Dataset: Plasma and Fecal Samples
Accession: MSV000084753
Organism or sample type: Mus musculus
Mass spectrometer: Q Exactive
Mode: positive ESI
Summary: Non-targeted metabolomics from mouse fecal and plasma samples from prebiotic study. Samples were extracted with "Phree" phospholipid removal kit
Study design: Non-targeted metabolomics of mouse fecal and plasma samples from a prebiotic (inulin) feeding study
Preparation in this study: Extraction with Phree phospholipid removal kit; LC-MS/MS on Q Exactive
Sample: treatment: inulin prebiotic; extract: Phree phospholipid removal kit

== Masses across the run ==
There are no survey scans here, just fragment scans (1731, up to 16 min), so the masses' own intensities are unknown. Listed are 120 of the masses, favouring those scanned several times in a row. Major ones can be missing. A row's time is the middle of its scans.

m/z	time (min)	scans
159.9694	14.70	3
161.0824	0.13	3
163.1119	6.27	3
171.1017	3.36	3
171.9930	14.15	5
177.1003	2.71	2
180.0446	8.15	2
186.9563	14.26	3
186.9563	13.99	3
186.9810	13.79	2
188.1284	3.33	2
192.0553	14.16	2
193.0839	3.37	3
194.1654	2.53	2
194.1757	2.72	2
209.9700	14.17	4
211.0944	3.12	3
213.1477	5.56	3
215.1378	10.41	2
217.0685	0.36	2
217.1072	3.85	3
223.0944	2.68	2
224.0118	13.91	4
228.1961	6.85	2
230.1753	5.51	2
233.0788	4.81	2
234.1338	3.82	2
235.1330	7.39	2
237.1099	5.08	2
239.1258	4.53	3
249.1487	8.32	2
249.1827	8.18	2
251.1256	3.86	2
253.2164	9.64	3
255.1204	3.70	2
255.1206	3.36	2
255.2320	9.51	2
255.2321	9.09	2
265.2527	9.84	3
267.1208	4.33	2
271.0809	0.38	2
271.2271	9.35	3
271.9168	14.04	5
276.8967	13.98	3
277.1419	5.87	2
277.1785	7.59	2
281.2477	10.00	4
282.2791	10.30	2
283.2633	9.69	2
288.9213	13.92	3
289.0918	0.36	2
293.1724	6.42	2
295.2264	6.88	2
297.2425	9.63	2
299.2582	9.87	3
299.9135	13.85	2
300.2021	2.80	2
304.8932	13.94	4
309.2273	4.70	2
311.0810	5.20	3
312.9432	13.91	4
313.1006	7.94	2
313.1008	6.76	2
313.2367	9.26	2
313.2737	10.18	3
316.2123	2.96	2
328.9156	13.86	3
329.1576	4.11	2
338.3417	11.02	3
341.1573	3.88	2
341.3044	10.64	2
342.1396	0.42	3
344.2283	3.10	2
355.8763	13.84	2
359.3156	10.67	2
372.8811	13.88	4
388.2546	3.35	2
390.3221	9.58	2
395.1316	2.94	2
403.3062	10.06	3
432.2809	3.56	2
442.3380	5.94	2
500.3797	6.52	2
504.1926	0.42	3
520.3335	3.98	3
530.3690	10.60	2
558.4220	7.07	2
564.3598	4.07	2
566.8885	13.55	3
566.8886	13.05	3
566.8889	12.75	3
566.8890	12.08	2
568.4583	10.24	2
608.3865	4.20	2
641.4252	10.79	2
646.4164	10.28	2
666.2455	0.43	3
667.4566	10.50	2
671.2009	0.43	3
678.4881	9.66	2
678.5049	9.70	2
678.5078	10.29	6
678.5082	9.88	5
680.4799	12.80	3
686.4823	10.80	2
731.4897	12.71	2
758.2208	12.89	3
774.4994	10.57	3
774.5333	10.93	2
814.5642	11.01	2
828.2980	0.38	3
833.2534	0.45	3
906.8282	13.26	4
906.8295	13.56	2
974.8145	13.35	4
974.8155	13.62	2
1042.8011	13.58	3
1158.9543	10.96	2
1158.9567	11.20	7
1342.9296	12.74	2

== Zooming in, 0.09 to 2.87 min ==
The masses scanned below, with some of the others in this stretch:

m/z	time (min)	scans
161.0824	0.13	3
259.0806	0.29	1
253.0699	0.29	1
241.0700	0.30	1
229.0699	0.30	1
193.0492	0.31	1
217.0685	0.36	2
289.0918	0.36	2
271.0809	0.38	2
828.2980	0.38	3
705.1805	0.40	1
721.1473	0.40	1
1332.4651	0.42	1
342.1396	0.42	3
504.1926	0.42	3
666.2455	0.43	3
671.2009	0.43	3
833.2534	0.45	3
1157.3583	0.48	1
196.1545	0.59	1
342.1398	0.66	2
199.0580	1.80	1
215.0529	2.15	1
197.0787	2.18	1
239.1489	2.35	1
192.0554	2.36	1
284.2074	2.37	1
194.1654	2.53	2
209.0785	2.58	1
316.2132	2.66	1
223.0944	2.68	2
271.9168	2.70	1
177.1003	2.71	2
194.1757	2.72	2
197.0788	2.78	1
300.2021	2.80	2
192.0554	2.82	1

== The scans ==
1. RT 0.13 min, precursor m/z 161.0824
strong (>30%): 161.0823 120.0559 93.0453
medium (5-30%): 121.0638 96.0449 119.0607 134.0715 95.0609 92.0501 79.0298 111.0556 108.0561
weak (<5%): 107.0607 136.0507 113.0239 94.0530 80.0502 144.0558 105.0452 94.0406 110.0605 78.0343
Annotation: Ion formula C8H9N4+; adduct and structure open. Estimated probability 1.00.
Peaks: 79.0298 = C4H3N2+ (loss of C4H6N2); 92.0501 = C6H6N+ (loss of C2H3N3); 93.0453 = C5H5N2+ (loss of C3H4N2); 95.0609 = C5H7N2+ (loss of C3H2N2); 107.0607 = C6H7N2+ (loss of C2H2N2); 108.0561 = C5H6N3+ (loss of C3H3N); 119.0607 = C7H7N2+ (loss of CH2N2); 120.0559 = C6H6N3+ (loss of C2H3N); 121.0638 = C6H7N3+•; 134.0715 = C7H8N3+ (loss of HCN); 161.0823 = C8H9N4+ (precursor)

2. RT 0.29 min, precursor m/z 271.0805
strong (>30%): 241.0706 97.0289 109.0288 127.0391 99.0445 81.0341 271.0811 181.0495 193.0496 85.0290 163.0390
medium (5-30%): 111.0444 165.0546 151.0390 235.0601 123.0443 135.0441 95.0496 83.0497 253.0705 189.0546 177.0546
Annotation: Ion formula C12H15O7+; adduct and structure open. Estimated probability 0.99.
Peaks: 81.0341 = C5H5O+ (loss of C7H10O6); 83.0497 = C5H7O+ (loss of C7H8O6); 85.0290 = C4H5O2+ (loss of C8H10O5); 95.0496 = C6H7O+ (loss of C6H8O6); 97.0289 = C5H5O2+ (loss of C7H10O5); 99.0445 = C5H7O2+ (loss of C7H8O5); 109.0288 = C6H5O2+ (loss of C6H10O5); 111.0444 = C6H7O2+ (loss of C6H8O5); 123.0443 = C7H7O2+ (loss of C5H8O5); 127.0391 = C6H7O3+ (loss of C6H8O4); 135.0441 = C8H7O2+ (loss of C4H8O5); 151.0390 = C8H7O3+ (loss of C4H8O4); 163.0390 = C9H7O3+ (loss of C3H8O4); 165.0546 = C9H9O3+ (loss of C3H6O4); 177.0546 = C10H9O3+ (loss of C2H6O4); 181.0495 = C9H9O4+ (loss of C3H6O3); 189.0546 = C11H9O3+; 193.0496 = C10H9O4+ (loss of C2H6O3); 235.0601 = C12H11O5+ (loss of 2 H2O); 241.0706 = C11H13O6+ (loss of CH2O); 253.0705 = C12H13O6+ (loss of H2O); 271.0811 = C12H15O7+ (precursor)

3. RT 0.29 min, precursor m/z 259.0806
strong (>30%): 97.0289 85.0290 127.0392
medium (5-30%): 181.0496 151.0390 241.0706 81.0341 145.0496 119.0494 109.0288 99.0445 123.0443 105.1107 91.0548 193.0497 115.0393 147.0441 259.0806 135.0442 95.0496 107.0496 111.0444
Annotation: Ion formula C11H15O7+; adduct and structure open. Estimated probability 1.00.
Structure candidates, most likely first: Ranunculin, O=C1C=CC(COC2OC(CO)C(O)C(O)C2O)O1 as [M+H-H2O]+ 0.19; O=CCC1OCC2OC3OC(CC=O)OC3C2O1 as [M+H]+ 0.09; Protoanemonin hydrate glucoside, CC1(OC2OC(CO)C(O)C(O)C2O)C=CC(=O)O1 as [M+H-H2O]+ 0.03; something else 0.69
Peaks: 81.0341 = C5H5O+ (loss of C6H10O6); 85.0290 = C4H5O2+ (loss of C7H10O5); 91.0548 = C7H7+ (loss of C4H8O7); 95.0496 = C6H7O+ (loss of C5H8O6); 97.0289 = C5H5O2+ (loss of C6H10O5); 99.0445 = C5H7O2+ (loss of C6H8O5); 107.0496 = C7H7O+ (loss of C4H8O6); 109.0288 = C6H5O2+ (loss of C5H10O5); 111.0444 = C6H7O2+ (loss of C5H8O5); 115.0393 = C5H7O3+ (loss of C6H8O4); 119.0494 = C8H7O+ (loss of C3H8O6); 123.0443 = C7H7O2+ (loss of C4H8O5); 127.0392 = C6H7O3+ (loss of C5H8O4); 135.0442 = C8H7O2+ (loss of C3H8O5); 145.0496 = C6H9O4+ (loss of C5H6O3); 147.0441 = C9H7O2+; 151.0390 = C8H7O3+ (loss of C3H8O4); 181.0496 = C9H9O4+ (loss of C2H6O3); 193.0497 = C10H9O4+; 241.0706 = C11H13O6+ (loss of H2O); 259.0806 = C11H15O7+ (precursor)

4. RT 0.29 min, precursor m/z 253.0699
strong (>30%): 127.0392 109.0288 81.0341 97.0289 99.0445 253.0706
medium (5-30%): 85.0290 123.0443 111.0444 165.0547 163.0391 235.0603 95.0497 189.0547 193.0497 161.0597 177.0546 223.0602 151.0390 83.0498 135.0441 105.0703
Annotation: Ion formula C12H13O6+; adduct and structure open. Estimated probability 0.96.
Peaks: 81.0341 = C5H5O+ (loss of C7H8O5); 83.0498 = C5H7O+ (loss of C7H6O5); 85.0290 = C4H5O2+ (loss of C8H8O4); 95.0497 = C6H7O+ (loss of C6H6O5); 97.0289 = C5H5O2+ (loss of C7H8O4); 99.0445 = C5H7O2+ (loss of C7H6O4); 105.0703 = C8H9+ (loss of C4H4O6); 109.0288 = C6H5O2+ (loss of C6H8O4); 111.0444 = C6H7O2+ (loss of C6H6O4); 123.0443 = C7H7O2+ (loss of C5H6O4); 127.0392 = C6H7O3+ (loss of C6H6O3); 135.0441 = C8H7O2+ (loss of C4H6O4); 151.0390 = C8H7O3+ (loss of C4H6O3); 161.0597 = C10H9O2+ (loss of C2H4O4); 163.0391 = C9H7O3+ (loss of C3H6O3); 165.0547 = C9H9O3+ (loss of C3H4O3); 177.0546 = C10H9O3+ (loss of C2H4O3); 189.0547 = C11H9O3+ (loss of CH2O2 + H2O); 193.0497 = C10H9O4+ (loss of C2H4O2); 223.0602 = C11H11O5+ (loss of CH2O); 235.0603 = C12H11O5+ (loss of H2O); 253.0706 = C12H13O6+ (precursor)

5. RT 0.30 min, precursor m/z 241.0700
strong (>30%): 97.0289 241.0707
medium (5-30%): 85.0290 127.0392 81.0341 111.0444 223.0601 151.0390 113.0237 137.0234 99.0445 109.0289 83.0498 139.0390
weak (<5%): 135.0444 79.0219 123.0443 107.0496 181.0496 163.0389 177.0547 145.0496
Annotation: Ion formula C11H13O6+; adduct and structure open. Estimated probability 0.99.
Peaks: 81.0341 = C5H5O+ (loss of C6H8O5); 83.0498 = C5H7O+ (loss of C6H6O5); 85.0290 = C4H5O2+ (loss of C7H8O4); 97.0289 = C5H5O2+ (loss of C6H8O4); 99.0445 = C5H7O2+ (loss of C6H6O4); 109.0289 = C6H5O2+ (loss of C5H8O4); 111.0444 = C6H7O2+ (loss of C5H6O4); 113.0237 = C5H5O3+ (loss of C6H8O3); 127.0392 = C6H7O3+ (loss of C5H6O3); 135.0444 = C8H7O2+ (loss of C3H6O4); 137.0234 = C7H5O3+ (loss of C4H8O3); 139.0390 = C7H7O3+ (loss of C4H6O3); 151.0390 = C8H7O3+ (loss of C3H6O3); 223.0601 = C11H11O5+ (loss of H2O); 241.0707 = C11H13O6+ (precursor)

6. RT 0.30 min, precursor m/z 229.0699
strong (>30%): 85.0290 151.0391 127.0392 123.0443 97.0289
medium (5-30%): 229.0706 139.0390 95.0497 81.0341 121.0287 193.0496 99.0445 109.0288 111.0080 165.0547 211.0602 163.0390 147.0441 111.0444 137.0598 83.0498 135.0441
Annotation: Ion formula C10H13O6+; adduct and structure open. Estimated probability 0.99.
Peaks: 81.0341 = C5H5O+ (loss of C5H8O5); 83.0498 = C5H7O+ (loss of C5H6O5); 85.0290 = C4H5O2+ (loss of C6H8O4); 95.0497 = C6H7O+ (loss of C4H6O5); 97.0289 = C5H5O2+ (loss of C5H8O4); 99.0445 = C5H7O2+ (loss of C5H6O4); 109.0288 = C6H5O2+ (loss of C4H8O4); 111.0080 = C5H3O3+ (loss of C5H10O3); 111.0444 = C6H7O2+ (loss of C4H6O4); 121.0287 = C7H5O2+ (loss of C3H8O4); 123.0443 = C7H7O2+ (loss of C3H6O4); 127.0392 = C6H7O3+ (loss of C4H6O3); 135.0441 = C8H7O2+ (loss of C2H6O4); 137.0598 = C8H9O2+ (loss of C2H4O4); 139.0390 = C7H7O3+ (loss of C3H6O3); 147.0441 = C9H7O2+; 151.0391 = C8H7O3+ (loss of C2H6O3); 163.0390 = C9H7O3+; 165.0547 = C9H9O3+ (loss of CH2O2 + H2O); 193.0496 = C10H9O4+ (loss of 2 H2O); 211.0602 = C10H11O5+ (loss of H2O); 229.0706 = C10H13O6+ (precursor)

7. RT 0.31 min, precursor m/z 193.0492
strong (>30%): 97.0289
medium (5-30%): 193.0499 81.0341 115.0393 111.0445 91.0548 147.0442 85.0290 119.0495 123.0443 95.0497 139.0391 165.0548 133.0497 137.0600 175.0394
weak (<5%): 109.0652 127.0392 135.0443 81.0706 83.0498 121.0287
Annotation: Tentative composition C10H9O4+. Estimated probability 0.85.
Peaks: 81.0341 = C5H5O+ (loss of C5H4O3); 85.0290 = C4H5O2+ (loss of C6H4O2); 91.0548 = C7H7+ (loss of C3H2O4); 95.0497 = C6H7O+ (loss of C4H2O3); 97.0289 = C5H5O2+ (loss of C5H4O2); 109.0652 = C7H9O+ (loss of C3O3); 111.0445 = C6H7O2+ (loss of C4H2O2); 119.0495 = C8H7O+ (loss of C2H2O3); 123.0443 = C7H7O2+ (loss of C3H2O2); 127.0392 = C6H7O3+ (loss of C4H2O); 135.0443 = C8H7O2+ (loss of C2H2O2); 137.0600 = C8H9O2+ (loss of C2O2); 139.0391 = C7H7O3+ (loss of C3H2O); 147.0442 = C9H7O2+ (loss of CH2O2); 165.0548 = C9H9O3+ (loss of CO); 175.0394 = C10H7O3+ (loss of H2O); 193.0499 = C10H9O4+ (precursor)

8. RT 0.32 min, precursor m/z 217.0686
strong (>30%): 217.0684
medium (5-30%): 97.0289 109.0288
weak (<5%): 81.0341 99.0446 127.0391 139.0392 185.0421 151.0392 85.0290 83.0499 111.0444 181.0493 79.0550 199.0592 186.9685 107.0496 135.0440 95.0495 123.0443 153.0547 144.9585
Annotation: Ion C7H14NaO6+, likely [M+Na]+ of C7H14O6; structure open. Estimated probability 0.97.
Structure candidates for C7H14O6 [M+Na]+, most likely first: Methyl beta-galactoside, COC1OC(CO)C(O)C(O)C1O 0.16; 3-O-Methyl-Beta-Glucopyranose, COC1C(O)C(O)OC(CO)C1O 0.06; something else 0.78
Peaks: 79.0550 = C6H7+; 81.0341 = C5H5O+; 83.0499 = C5H7O+; 85.0290 = C4H5O2+; 97.0289 = C5H5O2+; 99.0446 = C5H7O2+; 107.0496 = C7H7O+; 109.0288 = C6H5O2+; 111.0444 = C6H7O2+; 127.0391 = C6H7O3+; 139.0392 = C7H7O3+; 185.0421 = C6H10NaO5+ (loss of CH4O); 217.0684 = C7H14NaO6+ (precursor)

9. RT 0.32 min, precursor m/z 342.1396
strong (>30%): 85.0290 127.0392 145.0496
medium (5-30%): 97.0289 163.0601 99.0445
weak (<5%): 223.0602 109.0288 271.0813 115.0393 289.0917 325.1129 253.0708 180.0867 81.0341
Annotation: Ion C12H24NO10+, likely [M+NH4]+ of C12H20O10; structure open. Estimated probability 1.00.
Structure candidates for C12H20O10 [M+NH4]+, most likely first: bis-fructose 2',1:2,1'-dianhydride, OCC1OC2(COC3(CO2)OC(CO)C(O)C3O)C(O)C1O 0.11; OCC1OC(O)C(O)C(O)C1OC1OC2COC(C2O)C1O 0.10; OCC1OC2OCC3(OCC(O)C(O)C3O)OC2C(O)C1O 0.10; OCC1OC2OC3C(OC(CO)C(O)C3O)OC2C(O)C1O 0.10; OCC1OC2OCC3(OC(CO)C(O)C3O)OC2C(O)C1O 0.09; something else 0.50
Peaks: 85.0290 = C4H5O2+; 97.0289 = C5H5O2+; 99.0445 = C5H7O2+; 109.0288 = C6H5O2+; 127.0392 = C6H7O3+; 145.0496 = C6H9O4+ (loss of C6H15NO6); 163.0601 = C6H11O5+ (loss of C6H13NO5); 223.0602 = C11H11O5+

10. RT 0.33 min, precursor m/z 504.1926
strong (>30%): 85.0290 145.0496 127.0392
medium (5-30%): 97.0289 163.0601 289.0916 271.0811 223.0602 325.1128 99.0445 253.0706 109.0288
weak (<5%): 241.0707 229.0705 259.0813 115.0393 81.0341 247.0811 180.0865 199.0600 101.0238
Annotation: Ion C18H34NO15+, likely [M+NH4]+ of C18H30O15; structure open. Estimated probability 0.98. Class: Organooxygen compounds.
Peaks: 85.0290 = C4H5O2+; 97.0289 = C5H5O2+; 99.0445 = C5H7O2+; 109.0288 = C6H5O2+; 127.0392 = C6H7O3+; 145.0496 = C6H9O4+; 163.0601 = C6H11O5+; 223.0602 = C11H11O5+; 253.0706 = C12H13O6+; 271.0811 = C12H15O7+; 325.1128 = C12H21O10+ (loss of C6H13NO5)

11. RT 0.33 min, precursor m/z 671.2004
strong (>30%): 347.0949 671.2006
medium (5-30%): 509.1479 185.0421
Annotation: Appears at about the same time as scan 9, and the two masses fit one molecule, C12H20O10, as [M+NH4]+ there and [2M+Na]+ here. So this ion is probably C24H40NaO20+.
Peaks: 185.0421 = C6H10NaO5+; 347.0949 = C12H20NaO10+; 509.1479 = C18H30NaO15+ (loss of C6H10O5); 671.2006 = C24H40NaO20+ (precursor)

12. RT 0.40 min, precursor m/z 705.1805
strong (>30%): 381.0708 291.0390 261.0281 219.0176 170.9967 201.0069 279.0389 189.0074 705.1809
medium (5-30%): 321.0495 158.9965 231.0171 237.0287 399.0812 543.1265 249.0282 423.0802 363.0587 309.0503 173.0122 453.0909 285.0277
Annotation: Formula candidates: C28H37N2O17S+, score 0.21. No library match.

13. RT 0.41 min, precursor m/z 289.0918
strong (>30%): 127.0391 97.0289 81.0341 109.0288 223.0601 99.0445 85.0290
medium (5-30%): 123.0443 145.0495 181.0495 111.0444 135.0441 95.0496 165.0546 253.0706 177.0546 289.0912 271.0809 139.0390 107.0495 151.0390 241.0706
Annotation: Comes out with scan 9, and the two masses fit one molecule, C12H20O10, as [M+NH4]+ there and [M+H-2H2O]+ here. The ion is then C12H17O8+.
Peaks: 81.0341 = C5H5O+; 85.0290 = C4H5O2+; 95.0496 = C6H7O+ (loss of C6H10O7); 97.0289 = C5H5O2+ (loss of C7H12O6); 99.0445 = C5H7O2+ (loss of C7H10O6); 107.0495 = C7H7O+ (loss of C5H10O7); 109.0288 = C6H5O2+ (loss of C6H12O6); 111.0444 = C6H7O2+ (loss of C6H10O6); 123.0443 = C7H7O2+ (loss of C5H10O6); 127.0391 = C6H7O3+ (loss of C6H10O5); 135.0441 = C8H7O2+ (loss of C4H10O6); 139.0390 = C7H7O3+ (loss of C5H10O5); 145.0495 = C6H9O4+ (loss of C6H8O4); 151.0390 = C8H7O3+ (loss of C4H10O5); 165.0546 = C9H9O3+ (loss of C3H8O5); 177.0546 = C10H9O3+; 181.0495 = C9H9O4+ (loss of C3H8O4); 223.0601 = C11H11O5+; 241.0706 = C11H13O6+ (loss of CH4O2); 253.0706 = C12H13O6+ (loss of 2 H2O); 271.0809 = C12H15O7+ (loss of H2O); 289.0912 = C12H17O8+ (precursor)

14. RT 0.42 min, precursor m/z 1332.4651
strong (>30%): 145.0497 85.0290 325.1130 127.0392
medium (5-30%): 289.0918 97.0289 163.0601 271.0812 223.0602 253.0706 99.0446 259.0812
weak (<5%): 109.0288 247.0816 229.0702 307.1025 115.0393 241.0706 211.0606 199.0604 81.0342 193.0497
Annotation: Low-mass fragments fit 145.0497 C6H9O4+, 127.0392 C6H7O3+, 99.0446 C5H7O2+, 97.0289 C5H5O2+, 85.0290 C4H5O2+. No formula scored well. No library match.

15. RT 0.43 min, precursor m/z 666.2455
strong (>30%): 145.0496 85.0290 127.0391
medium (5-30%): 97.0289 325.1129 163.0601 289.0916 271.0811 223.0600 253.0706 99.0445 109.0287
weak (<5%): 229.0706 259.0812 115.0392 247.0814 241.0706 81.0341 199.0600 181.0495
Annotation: Appears at about the same time as scan 9, and the two masses fit one molecule, C12H20O10, as [M+NH4]+ there and [2M+NH4]+ here. So this ion is probably C24H44NO20+.
Structure candidates for C24H40O20 [M+NH4]+, most likely first: Cyclotetraglucose, OCC1OC2OCC3OC(OC4C(O)C(CO)OC(OCC5OC(OC(C1O)C2O)C(O)C(O)C5O)C4O)C(O)C(O)C3O 0.07; OC1C2COC3OC(COC4OC(COC5OC(COC(O2)C(O)C1O)C(O)C(O)C5O)C(O)C(O)C4O)C(O)C(O)C3O 0.05; something else 0.88
Peaks: 85.0290 = C4H5O2+; 97.0289 = C5H5O2+; 99.0445 = C5H7O2+; 109.0287 = C6H5O2+; 127.0391 = C6H7O3+; 145.0496 = C6H9O4+; 163.0601 = C6H11O5+; 223.0600 = C11H11O5+; 253.0706 = C12H13O6+; 271.0811 = C12H15O7+; 289.0916 = C12H17O8+; 325.1129 = C12H21O10+

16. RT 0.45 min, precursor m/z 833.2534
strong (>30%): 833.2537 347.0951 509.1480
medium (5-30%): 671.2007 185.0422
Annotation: Ion C30H50NaO25+, likely [M+Na]+ of C30H50O25; structure open. Estimated probability 0.85.
Peaks: 185.0422 = C6H10NaO5+; 347.0951 = C12H20NaO10+; 509.1480 = C18H30NaO15+; 671.2007 = C24H40NaO20+ (loss of C6H10O5); 833.2537 = C30H50NaO25+ (precursor)

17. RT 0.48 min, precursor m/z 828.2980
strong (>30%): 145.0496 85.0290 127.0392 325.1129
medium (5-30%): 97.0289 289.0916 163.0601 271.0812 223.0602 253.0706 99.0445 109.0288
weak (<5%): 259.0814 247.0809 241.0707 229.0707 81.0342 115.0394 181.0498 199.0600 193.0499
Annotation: Appears at about the same time as scan 16, and together they fit one molecule, C30H50O25, as [M+Na]+ there and [M+NH4]+ here. The ion is then C30H54NO25+.
Peaks: 85.0290 = C4H5O2+; 97.0289 = C5H5O2+; 99.0445 = C5H7O2+; 109.0288 = C6H5O2+; 127.0392 = C6H7O3+; 145.0496 = C6H9O4+; 163.0601 = C6H11O5+; 223.0602 = C11H11O5+; 253.0706 = C12H13O6+; 271.0812 = C12H15O7+; 289.0916 = C12H17O8+; 325.1129 = C12H21O10+

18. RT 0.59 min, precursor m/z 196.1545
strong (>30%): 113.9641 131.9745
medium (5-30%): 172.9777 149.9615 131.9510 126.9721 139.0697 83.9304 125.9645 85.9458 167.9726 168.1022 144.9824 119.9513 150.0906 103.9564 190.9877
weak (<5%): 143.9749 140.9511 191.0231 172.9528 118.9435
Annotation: Reads as inorganic or metal-containing ion. Estimated probability 0.80.

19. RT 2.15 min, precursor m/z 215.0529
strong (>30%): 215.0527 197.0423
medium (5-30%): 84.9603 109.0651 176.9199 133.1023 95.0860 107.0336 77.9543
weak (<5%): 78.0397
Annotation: Mass differences fit H2O to 197.0423. Formula candidates: C7H12NaO6+, score 0.60; C13H11OS+, score 0.10. Top candidate: [M+Na]+ of C7H12O6. Under C7H12NaO6+: fragments: 197.0423 C7H10NaO5+, 107.0336 C3H7O4+. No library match.

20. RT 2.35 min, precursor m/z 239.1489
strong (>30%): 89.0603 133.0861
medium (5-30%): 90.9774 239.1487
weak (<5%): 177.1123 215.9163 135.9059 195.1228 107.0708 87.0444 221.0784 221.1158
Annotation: Ion formula C10H23O6+; adduct and structure open. Estimated probability 1.00. Class: Organooxygen compounds. May be an in-source fragment.
Peaks: 89.0603 = C4H9O2+ (loss of C6H14O4); 133.0861 = C6H13O3+ (loss of C4H10O3); 177.1123 = C8H17O4+ (loss of C2H6O2); 239.1487 = C10H23O6+ (precursor)

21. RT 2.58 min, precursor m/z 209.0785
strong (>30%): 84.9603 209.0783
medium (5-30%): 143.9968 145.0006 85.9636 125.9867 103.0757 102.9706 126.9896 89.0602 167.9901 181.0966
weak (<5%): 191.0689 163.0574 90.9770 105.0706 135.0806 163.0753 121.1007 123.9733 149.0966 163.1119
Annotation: Tentative composition C9H14NaO4+. The call may need more than this one scan. Much of the strong signal is not assigned to this ion.

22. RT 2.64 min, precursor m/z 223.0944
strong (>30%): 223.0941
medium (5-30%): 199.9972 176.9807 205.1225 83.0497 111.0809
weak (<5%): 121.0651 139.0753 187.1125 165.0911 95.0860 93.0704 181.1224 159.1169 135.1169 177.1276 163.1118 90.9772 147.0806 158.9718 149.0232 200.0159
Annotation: Tentative composition C10H16NaO4+. A better scan would help confirm this.

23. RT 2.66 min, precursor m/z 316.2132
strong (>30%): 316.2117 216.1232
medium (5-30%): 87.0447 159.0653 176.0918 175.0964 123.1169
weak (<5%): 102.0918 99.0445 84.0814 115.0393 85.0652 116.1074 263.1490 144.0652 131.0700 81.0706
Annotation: [M+H]+ of C16H29NO5; best candidate, uncertain: COC(=O)CCC(=O)OCCN1C(C)(C)CC(O)CC1(C)C. Estimated probability 0.64.
Structure candidates for C16H29NO5 [M+H]+, most likely first: COC(=O)CCC(=O)OCCN1C(C)(C)CC(O)CC1(C)C 0.64; C=C(CC(=O)OC)OOCCN1C(C)(C)CC(O)CC1(C)C 0.06; COC(=O)CCC(=O)OCCN1C(C)(C)CCC(O)C1(C)C 0.03; something else 0.27
Peaks: 84.0814 = C5H10N+; 85.0652 = C5H9O+; 87.0447 = C4H7O2+; 99.0445 = C5H7O2+; 102.0918 = C5H12NO+; 115.0393 = C5H7O3+; 123.1169 = C9H15+ (loss of C7H15NO5); 159.0653 = C7H11O4+ (loss of C9H19NO); 175.0964 = C8H15O4+ (loss of C8H15NO); 176.0918 = C7H14NO4+ (loss of C9H16O); 216.1232 = C10H18NO4+ (loss of C6H12O); 316.2117 = C16H30NO5+ (precursor)

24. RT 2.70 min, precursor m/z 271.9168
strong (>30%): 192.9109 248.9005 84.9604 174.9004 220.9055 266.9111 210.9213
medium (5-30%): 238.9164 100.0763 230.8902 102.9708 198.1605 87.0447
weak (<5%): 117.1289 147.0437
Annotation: Reads as inorganic or metal-containing ion. Estimated probability 0.80.

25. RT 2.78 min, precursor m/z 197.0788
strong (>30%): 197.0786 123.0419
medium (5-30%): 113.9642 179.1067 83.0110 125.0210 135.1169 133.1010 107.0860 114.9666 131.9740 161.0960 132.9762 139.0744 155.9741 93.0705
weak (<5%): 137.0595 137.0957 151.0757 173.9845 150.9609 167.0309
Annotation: Tentative composition C8H14NaO4+. Estimated probability 0.69.
Peaks: 83.0110 = C2H4NaO2+ (loss of C6H10O2); 93.0705 = C7H9+; 123.0419 = C5H8NaO2+ (loss of C3H6O2); 125.0210 = C4H6NaO3+ (loss of C4H8O); 137.0595 = C8H9O2+; 197.0786 = C8H14NaO4+ (precursor)

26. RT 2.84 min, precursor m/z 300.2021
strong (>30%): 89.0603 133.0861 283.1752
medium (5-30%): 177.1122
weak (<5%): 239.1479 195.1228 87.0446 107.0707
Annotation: Hexaethylene glycol, OCCOCCOCCOCCOCCOCCO; C12H26O7, [M+NH4]+. No standard was run. Estimated probability 0.95. Class: Organooxygen compounds.
Structure candidates for C12H26O7 [M+NH4]+, most likely first: Hexaethylene glycol, OCCOCCOCCOCCOCCOCCO 0.95; something else 0.05
Peaks: 89.0603 = C4H9O2+; 133.0861 = C6H13O3+; 283.1752 = C12H27O7+ (loss of NH3)

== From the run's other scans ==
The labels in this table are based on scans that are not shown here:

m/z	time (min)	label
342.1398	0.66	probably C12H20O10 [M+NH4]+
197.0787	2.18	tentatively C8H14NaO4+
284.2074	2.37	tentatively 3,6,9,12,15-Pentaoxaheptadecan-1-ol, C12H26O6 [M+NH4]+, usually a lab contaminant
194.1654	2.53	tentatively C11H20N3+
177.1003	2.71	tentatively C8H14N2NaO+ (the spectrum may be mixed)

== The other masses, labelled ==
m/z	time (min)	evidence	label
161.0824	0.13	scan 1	C8H9N4+
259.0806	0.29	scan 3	C11H15O7+
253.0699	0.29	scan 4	C12H13O6+
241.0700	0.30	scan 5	C11H13O6+
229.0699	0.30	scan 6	C10H13O6+
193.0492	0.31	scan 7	tentatively C10H9O4+
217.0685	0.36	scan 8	probably C7H14O6 [M+Na]+
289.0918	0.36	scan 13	C12H17O8+
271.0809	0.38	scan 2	C12H15O7+
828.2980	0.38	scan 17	probably C30H50O25 [M+NH4]+
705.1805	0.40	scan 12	no label
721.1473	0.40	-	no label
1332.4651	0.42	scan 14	no label
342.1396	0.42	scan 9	probably C12H20O10 [M+NH4]+
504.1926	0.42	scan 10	probably C18H30O15 [M+NH4]+
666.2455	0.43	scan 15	probably C24H40O20 [M+NH4]+
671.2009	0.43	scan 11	C24H40NaO20+
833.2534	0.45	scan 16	probably C30H50O25 [M+Na]+
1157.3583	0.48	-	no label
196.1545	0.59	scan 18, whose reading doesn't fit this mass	no label
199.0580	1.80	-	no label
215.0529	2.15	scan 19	no label
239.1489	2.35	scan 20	C10H23O6+
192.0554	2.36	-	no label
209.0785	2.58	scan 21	tentatively C9H14NaO4+ (the spectrum may be mixed)
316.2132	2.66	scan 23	tentatively COC(=O)CCC(=O)OCCN1C(C)(C)CC(O)CC1(C)C, C16H29NO5 [M+H]+, usually a lab contaminant
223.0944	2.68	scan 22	tentatively C10H16NaO4+
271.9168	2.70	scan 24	probably an inorganic or metal-containing ion
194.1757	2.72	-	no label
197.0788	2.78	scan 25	tentatively C8H14NaO4+
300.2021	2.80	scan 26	Hexaethylene glycol, C12H26O7 [M+NH4]+, usually a lab contaminant
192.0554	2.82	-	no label